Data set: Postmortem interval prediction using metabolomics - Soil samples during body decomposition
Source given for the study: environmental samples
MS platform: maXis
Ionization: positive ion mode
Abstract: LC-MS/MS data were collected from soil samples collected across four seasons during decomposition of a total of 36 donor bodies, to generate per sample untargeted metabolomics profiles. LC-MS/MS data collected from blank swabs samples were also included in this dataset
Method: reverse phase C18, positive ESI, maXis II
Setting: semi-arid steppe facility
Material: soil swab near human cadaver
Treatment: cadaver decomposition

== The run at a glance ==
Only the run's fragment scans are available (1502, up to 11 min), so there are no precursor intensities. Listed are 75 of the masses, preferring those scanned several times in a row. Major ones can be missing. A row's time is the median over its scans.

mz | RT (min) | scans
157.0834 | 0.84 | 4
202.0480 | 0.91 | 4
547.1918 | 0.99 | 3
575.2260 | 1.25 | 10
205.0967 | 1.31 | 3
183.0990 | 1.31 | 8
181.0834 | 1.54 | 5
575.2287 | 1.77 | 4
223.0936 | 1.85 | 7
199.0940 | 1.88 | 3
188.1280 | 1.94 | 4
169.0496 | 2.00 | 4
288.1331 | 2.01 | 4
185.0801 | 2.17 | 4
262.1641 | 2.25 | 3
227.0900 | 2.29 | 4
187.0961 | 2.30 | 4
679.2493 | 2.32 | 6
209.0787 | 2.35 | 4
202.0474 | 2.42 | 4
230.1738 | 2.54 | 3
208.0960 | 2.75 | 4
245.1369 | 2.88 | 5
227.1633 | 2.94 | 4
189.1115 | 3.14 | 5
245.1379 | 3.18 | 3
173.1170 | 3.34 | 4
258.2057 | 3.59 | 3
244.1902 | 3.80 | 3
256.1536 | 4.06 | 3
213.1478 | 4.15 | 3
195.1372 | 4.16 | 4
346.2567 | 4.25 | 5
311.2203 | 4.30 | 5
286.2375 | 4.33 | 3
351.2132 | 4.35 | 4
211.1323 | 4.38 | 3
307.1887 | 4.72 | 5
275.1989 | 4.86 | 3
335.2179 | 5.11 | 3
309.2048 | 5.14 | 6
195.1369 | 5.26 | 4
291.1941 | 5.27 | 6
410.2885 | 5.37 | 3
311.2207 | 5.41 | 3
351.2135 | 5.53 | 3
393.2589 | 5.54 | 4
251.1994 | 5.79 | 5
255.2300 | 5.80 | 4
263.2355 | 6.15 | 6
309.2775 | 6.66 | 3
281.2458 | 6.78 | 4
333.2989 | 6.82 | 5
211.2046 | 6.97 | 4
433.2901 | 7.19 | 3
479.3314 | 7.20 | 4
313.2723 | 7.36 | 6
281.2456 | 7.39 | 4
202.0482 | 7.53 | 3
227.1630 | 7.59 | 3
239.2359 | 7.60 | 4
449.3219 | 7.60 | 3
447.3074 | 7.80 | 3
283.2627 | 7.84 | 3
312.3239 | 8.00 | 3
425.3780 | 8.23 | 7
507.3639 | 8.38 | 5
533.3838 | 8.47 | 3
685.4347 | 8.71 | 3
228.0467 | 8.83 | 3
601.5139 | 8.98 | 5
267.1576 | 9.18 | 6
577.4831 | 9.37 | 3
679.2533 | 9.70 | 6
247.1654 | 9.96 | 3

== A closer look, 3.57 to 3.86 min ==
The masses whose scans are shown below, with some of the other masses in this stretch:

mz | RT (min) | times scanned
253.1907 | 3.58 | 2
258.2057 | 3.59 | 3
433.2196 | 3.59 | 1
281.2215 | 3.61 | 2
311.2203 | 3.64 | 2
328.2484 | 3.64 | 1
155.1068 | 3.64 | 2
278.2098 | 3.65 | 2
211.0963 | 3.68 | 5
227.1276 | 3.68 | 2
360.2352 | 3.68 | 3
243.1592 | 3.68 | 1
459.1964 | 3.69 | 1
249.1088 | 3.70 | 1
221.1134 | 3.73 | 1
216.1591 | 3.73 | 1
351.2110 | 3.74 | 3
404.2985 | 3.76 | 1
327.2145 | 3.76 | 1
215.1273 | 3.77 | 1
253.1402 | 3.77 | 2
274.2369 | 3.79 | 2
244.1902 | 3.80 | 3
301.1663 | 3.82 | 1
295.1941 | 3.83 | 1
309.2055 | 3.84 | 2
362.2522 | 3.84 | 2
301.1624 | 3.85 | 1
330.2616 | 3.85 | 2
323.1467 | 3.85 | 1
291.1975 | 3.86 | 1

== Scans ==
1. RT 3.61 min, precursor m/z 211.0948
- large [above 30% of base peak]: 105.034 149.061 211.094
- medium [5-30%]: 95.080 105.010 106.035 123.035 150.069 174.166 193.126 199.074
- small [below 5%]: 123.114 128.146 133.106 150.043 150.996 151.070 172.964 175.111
[M+H]+ of C11H14O4, probably 2-(2-Hydroxyethoxy)ethyl benzoate, O=C(OCCOCCO)c1ccccc1. (p = 0.77). Class: Benzene and substituted derivatives. A better scan would help confirm this.
Peak assignments:
- m/z 105.034 C7H5O+ benzoyl
- m/z 149.061 C9H9O2+ (C2H6O2 lost)
Structure candidates for C11H14O4 [M+H]+, most likely first:
- 2-(2-Hydroxyethoxy)ethyl benzoate, O=C(OCCOCCO)c1ccccc1 (0.77)
- not listed (0.23)

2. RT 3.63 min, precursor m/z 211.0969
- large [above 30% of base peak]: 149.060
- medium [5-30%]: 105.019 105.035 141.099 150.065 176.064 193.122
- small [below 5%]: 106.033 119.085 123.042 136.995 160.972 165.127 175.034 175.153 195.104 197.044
[M+H]+ of C11H14O4, probably 2-(2-Hydroxyethoxy)ethyl benzoate, O=C(OCCOCCO)c1ccccc1. (p = 0.77). Class: Benzene and substituted derivatives. A better scan would help confirm this.
Peak assignments:
- m/z 105.019 C3H5O4+
- m/z 105.035 C7H5O+ benzoyl
- m/z 119.085 C9H11+ (C2H4O4 lost)
- m/z 149.060 C9H9O2+ (C2H6O2 lost)
Structure candidates for C11H14O4 [M+H]+, most likely first:
- 2-(2-Hydroxyethoxy)ethyl benzoate, O=C(OCCOCCO)c1ccccc1 (0.77)
- not listed (0.23)

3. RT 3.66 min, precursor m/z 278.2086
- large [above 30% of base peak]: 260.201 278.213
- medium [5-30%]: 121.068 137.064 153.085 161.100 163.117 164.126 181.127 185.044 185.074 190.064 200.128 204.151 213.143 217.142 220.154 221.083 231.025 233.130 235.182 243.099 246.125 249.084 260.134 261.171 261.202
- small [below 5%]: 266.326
Best ion formula, uncertain: C17H28NO2+. A better scan would help confirm this.

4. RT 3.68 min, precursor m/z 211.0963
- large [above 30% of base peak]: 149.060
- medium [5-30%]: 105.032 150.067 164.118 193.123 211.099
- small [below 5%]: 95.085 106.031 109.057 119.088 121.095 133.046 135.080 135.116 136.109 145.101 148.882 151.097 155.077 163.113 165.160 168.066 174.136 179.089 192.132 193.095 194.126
[M+H]+ of C11H14O4, probably 2-(2-Hydroxyethoxy)ethyl benzoate, O=C(OCCOCCO)c1ccccc1. (p = 0.78). Class: Benzene and substituted derivatives.
Peak assignments:
- m/z 95.085 C7H11+
- m/z 105.032 C7H5O+ benzoyl
- m/z 135.080 C9H11O+ (C2H4O3 lost)
- m/z 149.060 C9H9O2+ (C2H6O2 lost)
Structure candidates for C11H14O4 [M+H]+, most likely first:
- 2-(2-Hydroxyethoxy)ethyl benzoate, O=C(OCCOCCO)c1ccccc1 (0.78)
- not listed (0.22)

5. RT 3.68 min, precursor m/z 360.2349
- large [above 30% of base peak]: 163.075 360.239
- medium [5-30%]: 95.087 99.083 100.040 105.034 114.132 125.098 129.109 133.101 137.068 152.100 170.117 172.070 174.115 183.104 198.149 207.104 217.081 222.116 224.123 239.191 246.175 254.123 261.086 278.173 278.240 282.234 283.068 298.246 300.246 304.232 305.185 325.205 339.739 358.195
By mass alone: 125.098 C8H13O+, 100.040 C4H6NO2+, 95.087 C7H11+.

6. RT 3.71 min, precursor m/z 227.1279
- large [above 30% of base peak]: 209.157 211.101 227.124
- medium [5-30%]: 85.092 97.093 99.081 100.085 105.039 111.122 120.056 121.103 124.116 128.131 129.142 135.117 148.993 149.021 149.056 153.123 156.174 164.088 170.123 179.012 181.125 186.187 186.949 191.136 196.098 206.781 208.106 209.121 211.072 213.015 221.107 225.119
By mass alone: 121.103 C9H13+.

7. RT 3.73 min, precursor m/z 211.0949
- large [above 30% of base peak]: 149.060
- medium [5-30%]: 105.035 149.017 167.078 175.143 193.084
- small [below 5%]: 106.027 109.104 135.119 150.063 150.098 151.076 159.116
[M+H]+ of C11H14O4, probably 2-(2-Hydroxyethoxy)ethyl benzoate, O=C(OCCOCCO)c1ccccc1. (p = 0.73). Class: Benzene and substituted derivatives.
Peak assignments:
- m/z 105.035 C7H5O+ benzoyl
- m/z 149.060 C9H9O2+ (C2H6O2 lost)
- m/z 193.084 C11H13O3+ (H2O lost)
Structure candidates for C11H14O4 [M+H]+, most likely first:
- 2-(2-Hydroxyethoxy)ethyl benzoate, O=C(OCCOCCO)c1ccccc1 (0.73)
- not listed (0.27)

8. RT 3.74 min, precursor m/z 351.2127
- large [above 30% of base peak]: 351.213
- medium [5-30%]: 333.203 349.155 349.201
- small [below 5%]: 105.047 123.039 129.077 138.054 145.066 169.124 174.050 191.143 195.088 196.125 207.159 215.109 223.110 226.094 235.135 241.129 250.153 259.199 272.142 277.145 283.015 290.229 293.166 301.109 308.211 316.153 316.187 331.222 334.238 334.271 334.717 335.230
Best ion formula, uncertain: C18H32NaO5+. A better scan would help confirm this.

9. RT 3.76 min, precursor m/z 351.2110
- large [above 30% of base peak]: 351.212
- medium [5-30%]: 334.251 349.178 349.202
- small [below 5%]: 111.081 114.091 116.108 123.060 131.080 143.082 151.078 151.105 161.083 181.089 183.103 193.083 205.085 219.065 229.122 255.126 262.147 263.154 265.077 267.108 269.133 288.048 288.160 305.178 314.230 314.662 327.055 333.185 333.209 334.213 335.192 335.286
Best ion formula, uncertain: C18H32NaO5+. A better scan would help confirm this.

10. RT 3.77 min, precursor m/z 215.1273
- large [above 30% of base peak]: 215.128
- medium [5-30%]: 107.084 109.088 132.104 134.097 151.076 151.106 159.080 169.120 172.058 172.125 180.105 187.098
The ion is C11H19O4+. A better scan would help confirm this.

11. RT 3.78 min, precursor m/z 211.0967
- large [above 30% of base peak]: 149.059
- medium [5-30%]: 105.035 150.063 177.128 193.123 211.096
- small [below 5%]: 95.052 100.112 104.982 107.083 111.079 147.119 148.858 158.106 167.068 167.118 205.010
[M+H]+ of C11H14O4, probably 2-(2-Hydroxyethoxy)ethyl benzoate, O=C(OCCOCCO)c1ccccc1. (p = 0.76). Class: Benzene and substituted derivatives. A better scan would help confirm this.
Peak assignments:
- m/z 105.035 C7H5O+ benzoyl
- m/z 111.079 C7H11O+
- m/z 149.059 C9H9O2+ (C2H6O2 lost)
- m/z 211.096 C11H15O4+ precursor
Structure candidates for C11H14O4 [M+H]+, most likely first:
- 2-(2-Hydroxyethoxy)ethyl benzoate, O=C(OCCOCCO)c1ccccc1 (0.76)
- not listed (0.24)

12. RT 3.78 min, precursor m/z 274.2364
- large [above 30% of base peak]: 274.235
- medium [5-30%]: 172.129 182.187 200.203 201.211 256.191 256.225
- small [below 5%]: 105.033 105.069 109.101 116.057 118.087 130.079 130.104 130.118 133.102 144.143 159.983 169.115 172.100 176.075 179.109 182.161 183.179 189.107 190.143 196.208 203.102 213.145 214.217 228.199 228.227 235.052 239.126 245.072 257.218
Best ion formula, uncertain: C15H32NO3+. (p = 0.81).
Peak assignments:
- m/z 105.069 C8H9+
- m/z 109.101 C8H13+
- m/z 118.087 C5H12NO2+
- m/z 133.102 C10H13+
- m/z 190.143 C9H20NO3+ (C6H12 lost)
- m/z 196.208 C13H26N+ (C2H6O3 lost)
- m/z 200.203 C12H26NO+ (C3H6O2 lost)
- m/z 214.217 C13H28NO+ (C2H4O2 lost)
- m/z 256.225 C15H30NO2+ (H2O lost)
- m/z 274.235 C15H32NO3+ precursor

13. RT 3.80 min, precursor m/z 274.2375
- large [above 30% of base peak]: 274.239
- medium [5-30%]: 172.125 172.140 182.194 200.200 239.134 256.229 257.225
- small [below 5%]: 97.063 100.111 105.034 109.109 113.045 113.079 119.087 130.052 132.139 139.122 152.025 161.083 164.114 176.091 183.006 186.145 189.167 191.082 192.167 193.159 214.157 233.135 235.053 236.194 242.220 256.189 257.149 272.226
Best ion formula, uncertain: C15H32NO3+.

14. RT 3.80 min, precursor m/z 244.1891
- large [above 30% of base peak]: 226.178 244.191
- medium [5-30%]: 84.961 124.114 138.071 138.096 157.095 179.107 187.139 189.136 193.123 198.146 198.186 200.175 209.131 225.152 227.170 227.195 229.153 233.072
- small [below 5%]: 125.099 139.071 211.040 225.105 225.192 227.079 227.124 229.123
Best ion formula, uncertain: C13H26NO3+. (p = 0.78).
Peak assignments:
- m/z 198.186 C12H24NO+ (CH2O2 lost)
- m/z 226.178 C13H24NO2+ (H2O lost)
- m/z 244.191 C13H26NO3+ precursor

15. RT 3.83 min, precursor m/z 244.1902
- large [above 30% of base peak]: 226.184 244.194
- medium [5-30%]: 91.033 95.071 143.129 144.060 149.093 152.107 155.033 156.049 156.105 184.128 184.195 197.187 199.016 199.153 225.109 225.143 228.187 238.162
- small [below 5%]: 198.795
Best ion formula, uncertain: C13H26NO3+. A better scan would help confirm this.

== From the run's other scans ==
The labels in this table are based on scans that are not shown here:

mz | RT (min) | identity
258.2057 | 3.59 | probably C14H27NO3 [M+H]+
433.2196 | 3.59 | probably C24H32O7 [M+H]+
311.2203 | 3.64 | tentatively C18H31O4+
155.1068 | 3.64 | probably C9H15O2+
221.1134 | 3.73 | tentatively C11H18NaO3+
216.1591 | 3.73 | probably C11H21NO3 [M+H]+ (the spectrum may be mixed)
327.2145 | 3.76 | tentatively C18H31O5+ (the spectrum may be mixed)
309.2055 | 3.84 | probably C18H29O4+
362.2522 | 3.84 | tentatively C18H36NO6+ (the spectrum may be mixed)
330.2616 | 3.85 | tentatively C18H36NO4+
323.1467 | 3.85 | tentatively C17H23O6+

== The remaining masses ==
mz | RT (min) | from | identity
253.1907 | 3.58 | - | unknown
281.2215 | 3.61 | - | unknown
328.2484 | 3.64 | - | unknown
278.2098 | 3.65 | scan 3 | tentatively C17H28NO2+
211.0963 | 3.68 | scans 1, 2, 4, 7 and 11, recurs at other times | likely 2-(2-Hydroxyethoxy)ethyl benzoate, C11H14O4 [M+H]+, usually a lab contaminant (perhaps background, or a peak's tail)
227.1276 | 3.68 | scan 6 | unknown
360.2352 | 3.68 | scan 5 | unknown
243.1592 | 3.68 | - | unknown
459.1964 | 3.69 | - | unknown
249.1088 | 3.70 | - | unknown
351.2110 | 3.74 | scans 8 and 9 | tentatively C18H32NaO5+
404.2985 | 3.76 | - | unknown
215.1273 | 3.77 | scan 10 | probably C11H19O4+
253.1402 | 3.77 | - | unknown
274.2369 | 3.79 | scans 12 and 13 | tentatively C15H32NO3+
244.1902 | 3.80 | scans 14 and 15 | tentatively C13H26NO3+
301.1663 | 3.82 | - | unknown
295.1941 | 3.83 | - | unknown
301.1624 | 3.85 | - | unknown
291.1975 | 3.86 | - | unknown